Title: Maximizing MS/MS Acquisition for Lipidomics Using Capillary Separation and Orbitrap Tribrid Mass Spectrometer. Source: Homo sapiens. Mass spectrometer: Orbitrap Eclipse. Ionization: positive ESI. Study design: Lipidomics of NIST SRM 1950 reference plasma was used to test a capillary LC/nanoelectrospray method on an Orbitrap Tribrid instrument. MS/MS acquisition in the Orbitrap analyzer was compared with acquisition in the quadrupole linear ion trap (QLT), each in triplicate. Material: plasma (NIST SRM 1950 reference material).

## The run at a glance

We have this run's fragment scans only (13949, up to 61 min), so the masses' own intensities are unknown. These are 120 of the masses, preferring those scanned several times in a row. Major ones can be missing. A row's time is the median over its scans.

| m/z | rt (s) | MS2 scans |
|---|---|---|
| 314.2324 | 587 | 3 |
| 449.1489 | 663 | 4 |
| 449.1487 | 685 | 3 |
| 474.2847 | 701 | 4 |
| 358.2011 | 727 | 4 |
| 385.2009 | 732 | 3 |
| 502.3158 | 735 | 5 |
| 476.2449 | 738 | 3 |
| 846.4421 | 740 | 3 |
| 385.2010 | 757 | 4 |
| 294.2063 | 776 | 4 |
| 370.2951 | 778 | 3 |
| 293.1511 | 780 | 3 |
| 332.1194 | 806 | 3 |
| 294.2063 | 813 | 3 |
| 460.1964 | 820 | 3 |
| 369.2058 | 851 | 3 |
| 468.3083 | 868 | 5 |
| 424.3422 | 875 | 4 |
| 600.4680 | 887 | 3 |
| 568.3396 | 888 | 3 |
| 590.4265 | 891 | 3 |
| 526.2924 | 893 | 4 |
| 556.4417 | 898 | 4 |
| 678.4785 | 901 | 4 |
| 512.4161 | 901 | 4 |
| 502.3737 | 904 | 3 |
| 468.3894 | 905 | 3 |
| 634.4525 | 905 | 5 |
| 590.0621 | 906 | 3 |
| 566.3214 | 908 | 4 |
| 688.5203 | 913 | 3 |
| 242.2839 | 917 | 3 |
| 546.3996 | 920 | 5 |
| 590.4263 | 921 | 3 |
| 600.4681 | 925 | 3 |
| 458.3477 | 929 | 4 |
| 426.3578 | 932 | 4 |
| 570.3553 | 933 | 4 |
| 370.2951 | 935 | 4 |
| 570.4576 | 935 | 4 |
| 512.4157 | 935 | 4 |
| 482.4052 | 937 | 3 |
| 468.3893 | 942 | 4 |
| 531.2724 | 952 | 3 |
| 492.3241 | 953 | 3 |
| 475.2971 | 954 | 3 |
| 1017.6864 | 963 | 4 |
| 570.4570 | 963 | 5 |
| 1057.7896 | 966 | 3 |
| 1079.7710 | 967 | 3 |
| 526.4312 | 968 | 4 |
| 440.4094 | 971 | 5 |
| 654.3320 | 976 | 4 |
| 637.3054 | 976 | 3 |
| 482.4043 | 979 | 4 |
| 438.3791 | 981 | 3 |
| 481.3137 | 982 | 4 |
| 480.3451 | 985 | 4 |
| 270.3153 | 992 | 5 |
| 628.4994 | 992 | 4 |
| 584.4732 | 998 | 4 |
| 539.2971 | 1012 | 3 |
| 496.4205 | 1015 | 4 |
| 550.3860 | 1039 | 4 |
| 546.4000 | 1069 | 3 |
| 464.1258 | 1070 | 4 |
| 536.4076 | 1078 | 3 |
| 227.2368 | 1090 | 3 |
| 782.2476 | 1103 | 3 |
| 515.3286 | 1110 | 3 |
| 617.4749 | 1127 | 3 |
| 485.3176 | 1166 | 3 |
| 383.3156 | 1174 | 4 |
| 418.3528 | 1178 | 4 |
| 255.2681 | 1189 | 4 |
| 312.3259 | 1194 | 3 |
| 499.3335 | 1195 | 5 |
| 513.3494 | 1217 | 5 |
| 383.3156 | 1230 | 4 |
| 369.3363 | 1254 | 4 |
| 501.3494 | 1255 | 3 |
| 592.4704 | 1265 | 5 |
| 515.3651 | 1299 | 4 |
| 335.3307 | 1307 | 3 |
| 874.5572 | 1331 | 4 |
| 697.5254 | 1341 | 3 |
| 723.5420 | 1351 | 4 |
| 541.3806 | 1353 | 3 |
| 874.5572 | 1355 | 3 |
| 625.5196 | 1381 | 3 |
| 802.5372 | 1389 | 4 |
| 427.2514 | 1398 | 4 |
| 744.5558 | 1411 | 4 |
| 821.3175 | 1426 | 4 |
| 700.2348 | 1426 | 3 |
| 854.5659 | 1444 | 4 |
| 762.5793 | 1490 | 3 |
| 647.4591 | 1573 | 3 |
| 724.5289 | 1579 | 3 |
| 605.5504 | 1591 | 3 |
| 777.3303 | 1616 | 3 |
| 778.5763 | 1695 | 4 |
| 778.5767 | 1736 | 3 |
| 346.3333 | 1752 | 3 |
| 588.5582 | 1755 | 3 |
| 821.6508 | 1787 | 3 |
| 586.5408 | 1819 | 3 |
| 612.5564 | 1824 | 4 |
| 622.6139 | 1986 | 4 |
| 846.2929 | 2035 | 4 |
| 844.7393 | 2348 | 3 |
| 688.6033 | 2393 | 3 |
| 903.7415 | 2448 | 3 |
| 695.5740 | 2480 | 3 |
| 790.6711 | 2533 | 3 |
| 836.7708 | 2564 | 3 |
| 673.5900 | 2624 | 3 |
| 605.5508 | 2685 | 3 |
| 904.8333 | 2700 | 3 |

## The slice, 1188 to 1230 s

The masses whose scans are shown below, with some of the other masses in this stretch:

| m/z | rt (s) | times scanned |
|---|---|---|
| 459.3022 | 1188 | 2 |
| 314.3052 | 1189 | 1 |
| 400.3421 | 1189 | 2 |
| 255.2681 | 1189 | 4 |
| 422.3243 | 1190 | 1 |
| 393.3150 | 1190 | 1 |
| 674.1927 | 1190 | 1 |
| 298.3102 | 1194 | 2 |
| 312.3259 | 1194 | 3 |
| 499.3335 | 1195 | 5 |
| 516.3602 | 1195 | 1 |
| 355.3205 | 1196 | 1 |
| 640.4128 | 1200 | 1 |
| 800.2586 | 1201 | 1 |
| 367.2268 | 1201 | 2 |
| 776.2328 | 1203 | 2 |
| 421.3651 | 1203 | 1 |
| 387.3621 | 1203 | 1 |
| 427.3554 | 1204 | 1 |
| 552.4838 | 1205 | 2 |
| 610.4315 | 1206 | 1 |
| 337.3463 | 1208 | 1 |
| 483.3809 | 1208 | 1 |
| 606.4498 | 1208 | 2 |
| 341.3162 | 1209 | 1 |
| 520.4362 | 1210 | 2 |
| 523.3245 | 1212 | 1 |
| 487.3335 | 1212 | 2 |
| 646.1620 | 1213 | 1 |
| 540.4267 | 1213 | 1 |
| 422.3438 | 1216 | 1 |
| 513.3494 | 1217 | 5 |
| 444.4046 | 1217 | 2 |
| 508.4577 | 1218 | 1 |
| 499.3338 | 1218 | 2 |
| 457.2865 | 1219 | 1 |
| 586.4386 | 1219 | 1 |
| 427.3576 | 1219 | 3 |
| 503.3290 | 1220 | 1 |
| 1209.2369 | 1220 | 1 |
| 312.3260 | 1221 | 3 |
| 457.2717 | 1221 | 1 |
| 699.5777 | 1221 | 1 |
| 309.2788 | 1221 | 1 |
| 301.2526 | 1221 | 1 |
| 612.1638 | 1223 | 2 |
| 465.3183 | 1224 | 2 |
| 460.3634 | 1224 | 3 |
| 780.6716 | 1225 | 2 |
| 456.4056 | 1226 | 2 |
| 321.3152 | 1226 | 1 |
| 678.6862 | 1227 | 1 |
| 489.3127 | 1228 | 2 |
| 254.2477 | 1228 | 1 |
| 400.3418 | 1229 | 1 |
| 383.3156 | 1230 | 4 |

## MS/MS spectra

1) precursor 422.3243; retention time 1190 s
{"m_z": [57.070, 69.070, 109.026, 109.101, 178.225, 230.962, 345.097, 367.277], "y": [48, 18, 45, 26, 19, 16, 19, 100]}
Composition C23H45NNaO4+; not identified further. Another ion of the same compound would help confirm this. Much of the strong signal is not assigned to this ion.

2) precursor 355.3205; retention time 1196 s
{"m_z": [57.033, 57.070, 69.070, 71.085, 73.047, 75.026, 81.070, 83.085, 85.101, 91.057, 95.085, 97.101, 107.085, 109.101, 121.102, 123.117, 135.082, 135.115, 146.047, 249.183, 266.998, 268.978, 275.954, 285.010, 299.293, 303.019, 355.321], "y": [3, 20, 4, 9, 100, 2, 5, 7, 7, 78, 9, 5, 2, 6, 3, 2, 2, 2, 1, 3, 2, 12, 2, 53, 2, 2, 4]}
Best ion formula, uncertain: C22H43O3+. Another ion of the same compound would help confirm this. Much of the strong signal is not assigned to this ion.

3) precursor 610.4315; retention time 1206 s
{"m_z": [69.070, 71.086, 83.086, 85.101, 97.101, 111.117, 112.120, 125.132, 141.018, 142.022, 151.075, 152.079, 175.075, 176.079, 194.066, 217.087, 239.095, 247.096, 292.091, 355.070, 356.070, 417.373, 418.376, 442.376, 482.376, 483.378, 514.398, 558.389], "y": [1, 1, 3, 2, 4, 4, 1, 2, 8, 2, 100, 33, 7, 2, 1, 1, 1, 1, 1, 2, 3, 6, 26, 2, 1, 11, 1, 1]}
Ion C34H60NO8+, likely [M+NH4]+ of C34H56O8; structure open. Likely class: Prenol lipids.
Chance of each structure for C34H56O8 [M+NH4]+: Cc1c(OC2OC(C(=O)O)C(O)C(O)C2O)cc2c(c1C)OC(C)(CCCC(C)CCCC(C)CCCC(C)C)CC2 (in silico) 0.11; something else 0.89
Fragment ions: 417.373 C28H49O2+; 175.075 C11H11O2+; 151.075 C9H11O2+; 141.018 C6H5O4+; 111.117 C8H15+

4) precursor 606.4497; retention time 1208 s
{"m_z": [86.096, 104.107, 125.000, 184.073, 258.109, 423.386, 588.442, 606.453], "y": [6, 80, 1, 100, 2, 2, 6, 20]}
Fragments are those of a lysophosphatidylcholine. Mass fits LPC 24:1, C32H64NO7P, as [M+H]+.
Fragment ions: 606.453 precursor; 184.073 C5H15NO4P+; 104.107 C5H14NO+; 86.096 C5H12N+

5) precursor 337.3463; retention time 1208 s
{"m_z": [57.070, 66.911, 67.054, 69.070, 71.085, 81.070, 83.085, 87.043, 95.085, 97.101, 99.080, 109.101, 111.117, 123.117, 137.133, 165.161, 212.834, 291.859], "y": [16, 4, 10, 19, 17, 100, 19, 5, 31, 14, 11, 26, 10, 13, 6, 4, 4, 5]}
Composition C23H45O+; not identified further.
Fragment ions: 123.117 C9H15+; 111.117 C8H15+; 109.101 C8H13+; 99.080 C6H11O+; 97.101 C7H13+; 95.085 C7H11+; 83.085 C6H11+; 81.070 C6H9+; 71.085 C5H11+; 69.070 C5H9+; 67.054 C5H7+; 57.070 C4H9+

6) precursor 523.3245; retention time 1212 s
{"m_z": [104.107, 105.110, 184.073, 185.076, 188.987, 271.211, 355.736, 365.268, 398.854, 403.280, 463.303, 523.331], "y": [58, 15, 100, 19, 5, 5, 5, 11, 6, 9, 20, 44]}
Neutral losses: C2H4O2 to 463.303. Small ions: 104.107 C5H14NO+. Possible markers: 104.107 (choline).

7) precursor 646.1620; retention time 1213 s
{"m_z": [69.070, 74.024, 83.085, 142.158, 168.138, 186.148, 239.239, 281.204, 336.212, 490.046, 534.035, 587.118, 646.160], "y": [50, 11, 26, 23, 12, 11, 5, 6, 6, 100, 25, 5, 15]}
Formula only (level 4): ion C26H32NO18+; adduct uncertain.
Fragment ions: 646.160 precursor; 534.035 C18H16NO18+; 490.046 C17H16NO16+; 186.148 C10H20NO2+; 168.138 C10H18NO+; 83.085 C6H11+; 69.070 C5H9+

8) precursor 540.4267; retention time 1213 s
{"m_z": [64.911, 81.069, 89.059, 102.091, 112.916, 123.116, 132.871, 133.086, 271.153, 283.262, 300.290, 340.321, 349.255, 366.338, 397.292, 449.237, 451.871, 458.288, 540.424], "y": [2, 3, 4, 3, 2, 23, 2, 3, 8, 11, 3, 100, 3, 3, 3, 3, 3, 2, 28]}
Ion C31H58NO6+, likely [M+H]+ of C31H57NO6; structure open. Likely class: Fatty Acyls.
Chance of each structure for C31H57NO6 [M+H]+: CCCCCCCCCCCCCCCC(=O)OCCN1C(C)(C)CC(OC(=O)CCC(=O)O)CC1(C)C (in silico) 0.23; something else 0.77
Fragment ions: 540.424 precursor; 340.321 C21H42NO2+; 283.262 C18H35O2+; 271.153 C14H23O5+; 123.116 C9H15+

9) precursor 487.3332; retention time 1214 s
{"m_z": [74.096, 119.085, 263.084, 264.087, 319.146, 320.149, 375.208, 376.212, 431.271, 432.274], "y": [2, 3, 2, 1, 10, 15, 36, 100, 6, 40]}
Composition C30H48O3P+; not identified further. A better scan would help confirm this. Much of the strong signal is not assigned to this ion.

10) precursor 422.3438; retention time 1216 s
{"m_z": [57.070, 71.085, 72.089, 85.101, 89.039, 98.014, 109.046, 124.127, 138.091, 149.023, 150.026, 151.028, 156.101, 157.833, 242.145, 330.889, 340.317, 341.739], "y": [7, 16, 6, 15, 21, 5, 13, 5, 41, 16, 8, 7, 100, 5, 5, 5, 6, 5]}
Small ions: 156.101 C8H14NO2+, 138.091 C8H12NO+, 85.101 C6H13+, 71.085 C5H11+, 57.070 C4H9+.

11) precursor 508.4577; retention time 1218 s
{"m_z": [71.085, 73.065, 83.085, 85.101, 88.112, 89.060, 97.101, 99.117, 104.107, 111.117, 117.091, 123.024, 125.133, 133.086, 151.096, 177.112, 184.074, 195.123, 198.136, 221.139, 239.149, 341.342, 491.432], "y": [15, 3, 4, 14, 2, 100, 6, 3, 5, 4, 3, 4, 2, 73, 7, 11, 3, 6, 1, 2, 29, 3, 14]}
Tentatively 2-[2-[2-[2-(2-octadecoxyethoxy)ethoxy]ethoxy]ethoxy]ethanol, CCCCCCCCCCCCCCCCCCOCCOCCOCCOCCOCCO or a related isomer (C28H58O6, [M+NH4]+). Likely class: Organooxygen compounds.
Fragment ions: 239.149 C10H23O6+; 195.123 C8H19O5+; 151.096 C6H15O4+; 97.101 C7H13+; 85.101 C6H13+; 71.085 C5H11+

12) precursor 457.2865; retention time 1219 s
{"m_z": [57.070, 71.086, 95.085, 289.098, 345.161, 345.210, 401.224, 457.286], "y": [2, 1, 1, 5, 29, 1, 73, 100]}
Ion C28H42O3P+, likely [M+H]+ of C28H41O3P; structure open.
Chance of each structure for C28H41O3P [M+H]+: CC(C)(C)c1cc(C(C)(C)C)c2op(O)oc3c(C(C)(C)C)cc(C(C)(C)C)cc3c2c1 0.27; something else 0.73
Fragment ions: 457.286 precursor; 401.224 C24H34O3P+ loss of C4H8; 345.161 C20H26O3P+; 289.098 C16H18O3P+

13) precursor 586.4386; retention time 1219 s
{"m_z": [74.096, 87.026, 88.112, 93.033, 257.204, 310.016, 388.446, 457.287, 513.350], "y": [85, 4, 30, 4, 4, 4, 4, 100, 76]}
Small ions: 88.112 C5H14N+, 74.096 C4H12N+.

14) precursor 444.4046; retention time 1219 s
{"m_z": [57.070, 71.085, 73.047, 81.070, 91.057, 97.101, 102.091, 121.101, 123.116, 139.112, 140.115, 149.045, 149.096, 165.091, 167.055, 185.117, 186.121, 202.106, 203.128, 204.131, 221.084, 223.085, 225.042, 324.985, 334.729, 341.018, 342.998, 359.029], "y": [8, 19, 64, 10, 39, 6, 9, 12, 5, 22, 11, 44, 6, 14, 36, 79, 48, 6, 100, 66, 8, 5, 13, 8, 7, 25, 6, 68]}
Ion C26H54NO4+, likely [M+NH4]+ of C26H50O4; structure open. Much of the strong signal is not assigned to this ion.

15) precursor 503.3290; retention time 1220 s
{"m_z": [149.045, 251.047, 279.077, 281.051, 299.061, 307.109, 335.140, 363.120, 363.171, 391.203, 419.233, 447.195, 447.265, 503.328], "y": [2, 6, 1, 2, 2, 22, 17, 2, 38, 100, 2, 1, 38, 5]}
[M+H]+ of C30H47O4P; best candidate, uncertain: bis(2,4-ditert-butylphenyl) ethyl phosphate, CCOP(=O)(Oc1ccc(C(C)(C)C)cc1C(C)(C)C)Oc1ccc(C(C)(C)C)cc1C(C)(C)C. Likely class: Organic phosphoric acids and derivatives.
Chance of each structure for C30H47O4P [M+H]+: bis(2,4-ditert-butylphenyl) ethyl phosphate, CCOP(=O)(Oc1ccc(C(C)(C)C)cc1C(C)(C)C)Oc1ccc(C(C)(C)C)cc1C(C)(C)C 0.65; something else 0.35
Fragment ions: 503.328 precursor; 447.265 C26H40O4P+ loss of C4H8; 391.203 C22H32O4P+; 363.171 C20H28O4P+; 335.140 C18H24O4P+; 307.109 C16H20O4P+; 251.047 C12H12O4P+

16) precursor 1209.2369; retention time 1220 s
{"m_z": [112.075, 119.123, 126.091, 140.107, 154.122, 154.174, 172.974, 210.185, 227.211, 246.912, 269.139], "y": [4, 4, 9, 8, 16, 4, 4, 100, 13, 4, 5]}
Small ions: 154.122 C9H16NO+, 140.107 C8H14NO+, 126.091 C7H12NO+.

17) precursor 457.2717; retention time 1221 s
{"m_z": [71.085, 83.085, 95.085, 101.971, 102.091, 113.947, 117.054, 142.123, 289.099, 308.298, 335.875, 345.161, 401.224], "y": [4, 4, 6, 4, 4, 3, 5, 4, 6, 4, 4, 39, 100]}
Small ions: 117.054 C5H9O3+, 95.085 C7H11+.

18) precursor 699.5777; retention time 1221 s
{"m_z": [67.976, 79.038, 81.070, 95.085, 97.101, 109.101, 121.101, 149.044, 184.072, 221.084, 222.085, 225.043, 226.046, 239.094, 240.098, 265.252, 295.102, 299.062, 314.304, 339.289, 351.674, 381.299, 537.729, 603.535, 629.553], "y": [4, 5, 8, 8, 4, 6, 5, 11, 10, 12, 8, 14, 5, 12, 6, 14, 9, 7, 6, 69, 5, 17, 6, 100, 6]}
Small ions: 149.044 C5H9O5+, 121.101 C9H13+, 109.101 C8H13+, 95.085 C7H11+, 81.070 C6H9+.

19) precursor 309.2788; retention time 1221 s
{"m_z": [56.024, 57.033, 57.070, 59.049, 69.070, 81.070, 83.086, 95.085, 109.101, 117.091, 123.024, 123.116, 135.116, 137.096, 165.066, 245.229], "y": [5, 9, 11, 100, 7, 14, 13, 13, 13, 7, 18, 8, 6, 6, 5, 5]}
Composition C20H37O2+; not identified further.
Fragment ions: 137.096 C9H13O+; 135.116 C10H15+; 123.116 C9H15+; 117.091 C6H13O2+; 109.101 C8H13+; 95.085 C7H11+; 83.086 C6H11+; 81.070 C6H9+; 69.070 C5H9+; 59.049 C3H7O+; 57.070 C4H9+; 57.033 C3H5O+

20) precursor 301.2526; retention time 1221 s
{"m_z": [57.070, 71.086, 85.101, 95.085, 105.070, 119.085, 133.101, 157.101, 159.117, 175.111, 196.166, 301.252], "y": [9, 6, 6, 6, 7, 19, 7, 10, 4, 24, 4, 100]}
Composition C21H33O+; not identified further.
Fragment ions: 301.252 precursor; 175.111 C12H15O+; 159.117 C12H15+; 157.101 C12H13+; 133.101 C10H13+; 119.085 C9H11+; 105.070 C8H9+; 95.085 C7H11+; 85.101 C6H13+; 71.086 C5H11+; 57.070 C4H9+

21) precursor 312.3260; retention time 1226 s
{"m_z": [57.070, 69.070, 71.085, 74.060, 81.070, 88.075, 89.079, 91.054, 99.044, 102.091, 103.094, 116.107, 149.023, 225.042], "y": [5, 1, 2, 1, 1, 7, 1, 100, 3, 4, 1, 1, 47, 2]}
Best ion formula, uncertain: C20H42NO+.

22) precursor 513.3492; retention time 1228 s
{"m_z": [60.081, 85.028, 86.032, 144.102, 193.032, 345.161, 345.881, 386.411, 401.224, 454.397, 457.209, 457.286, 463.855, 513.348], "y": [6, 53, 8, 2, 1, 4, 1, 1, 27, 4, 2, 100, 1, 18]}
Best ion formula, uncertain: C32H50O3P+.
Chance of each structure for C32H49O3P [M+H]+: CC(C)COp1oc2c(C(C)(C)C)cc(C(C)(C)C)cc2c2cc(C(C)(C)C)cc(C(C)(C)C)c2o1 0.12; CCCCOp1oc2c(C(C)(C)C)cc(C(C)(C)C)cc2c2cc(C(C)(C)C)cc(C(C)(C)C)c2o1 (in silico) 0.08; CC(C)COp1oc2c(CC(C)C)cc(CC(C)C)cc2c2cc(CC(C)C)cc(CC(C)C)c2o1 0.04; something else 0.76
Fragment ions: 513.348 precursor; 457.286 C28H42O3P+ loss of C4H8; 401.224 C24H34O3P+; 345.161 C20H26O3P+

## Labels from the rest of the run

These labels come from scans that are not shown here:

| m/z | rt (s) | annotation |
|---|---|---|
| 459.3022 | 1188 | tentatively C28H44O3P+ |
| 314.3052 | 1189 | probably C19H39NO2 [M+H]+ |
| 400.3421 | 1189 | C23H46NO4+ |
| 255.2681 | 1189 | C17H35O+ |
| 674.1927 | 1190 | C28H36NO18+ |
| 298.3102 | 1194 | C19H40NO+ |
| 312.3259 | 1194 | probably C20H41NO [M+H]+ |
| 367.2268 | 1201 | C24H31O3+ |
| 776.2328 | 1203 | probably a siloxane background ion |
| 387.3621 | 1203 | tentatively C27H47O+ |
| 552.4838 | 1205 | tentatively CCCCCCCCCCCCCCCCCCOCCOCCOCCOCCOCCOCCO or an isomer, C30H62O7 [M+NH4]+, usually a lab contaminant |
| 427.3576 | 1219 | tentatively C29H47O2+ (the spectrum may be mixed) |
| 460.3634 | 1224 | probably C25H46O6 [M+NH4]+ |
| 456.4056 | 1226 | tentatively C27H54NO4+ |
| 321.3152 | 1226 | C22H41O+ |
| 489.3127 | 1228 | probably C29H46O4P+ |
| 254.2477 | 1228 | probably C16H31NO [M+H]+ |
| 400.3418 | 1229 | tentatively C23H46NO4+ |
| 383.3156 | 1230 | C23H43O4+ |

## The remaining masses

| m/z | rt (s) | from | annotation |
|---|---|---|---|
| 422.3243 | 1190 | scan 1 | probably C23H45NNaO4+ (the spectrum may be mixed) |
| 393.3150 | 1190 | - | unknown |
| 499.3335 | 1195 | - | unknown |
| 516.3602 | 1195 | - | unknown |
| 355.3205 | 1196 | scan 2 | tentatively C22H43O3+ (the spectrum may be mixed) |
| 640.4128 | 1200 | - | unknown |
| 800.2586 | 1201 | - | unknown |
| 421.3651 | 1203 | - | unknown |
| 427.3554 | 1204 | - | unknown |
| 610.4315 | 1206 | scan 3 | probably C34H56O8 [M+NH4]+ |
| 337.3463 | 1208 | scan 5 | C23H45O+ |
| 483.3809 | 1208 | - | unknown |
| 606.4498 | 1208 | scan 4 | LPC 24:1, C32H64NO7P [M+H]+ |
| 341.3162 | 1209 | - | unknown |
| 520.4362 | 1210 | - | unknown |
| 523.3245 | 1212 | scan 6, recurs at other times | unknown (perhaps background, or a peak's tail) |
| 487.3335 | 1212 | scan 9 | probably C30H48O3P+ (the spectrum may be mixed) |
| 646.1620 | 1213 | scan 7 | C26H32NO18+ |
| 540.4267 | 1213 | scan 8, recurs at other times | probably C31H57NO6 [M+H]+ (perhaps background, or a peak's tail) |
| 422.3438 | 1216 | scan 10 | unknown |
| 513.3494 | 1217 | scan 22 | tentatively C32H50O3P+ |
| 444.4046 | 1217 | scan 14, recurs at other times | probably C26H50O4 [M+NH4]+ (the spectrum may be mixed) (perhaps background, or a peak's tail) |
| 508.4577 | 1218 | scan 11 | tentatively 2-[2-[2-[2-(2-octadecoxyethoxy)ethoxy]ethoxy]ethoxy]ethanol or an isomer, C28H58O6 [M+NH4]+, usually a lab contaminant |
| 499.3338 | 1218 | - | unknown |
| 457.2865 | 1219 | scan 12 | probably C28H41O3P [M+H]+ |
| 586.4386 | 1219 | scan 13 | unknown |
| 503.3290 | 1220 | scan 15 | tentatively bis(2,4-ditert-butylphenyl) ethyl phosphate, C30H47O4P [M+H]+, usually a lab contaminant |
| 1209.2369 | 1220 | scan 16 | unknown |
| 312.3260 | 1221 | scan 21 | tentatively C20H42NO+ |
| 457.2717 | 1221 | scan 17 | unknown |
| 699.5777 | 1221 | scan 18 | unknown |
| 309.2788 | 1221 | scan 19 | C20H37O2+ |
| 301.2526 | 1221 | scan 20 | C21H33O+ |
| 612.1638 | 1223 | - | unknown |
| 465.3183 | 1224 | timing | probably [M+Na]+ of the molecule that gives 460.3634 (C25H46O6) |
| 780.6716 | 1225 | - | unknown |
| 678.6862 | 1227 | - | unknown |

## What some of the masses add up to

- At 1224 s, 2 masses probably come from one molecule, C25H46O6: 460.3634 [M+NH4]+ and 465.3183 [M+Na]+.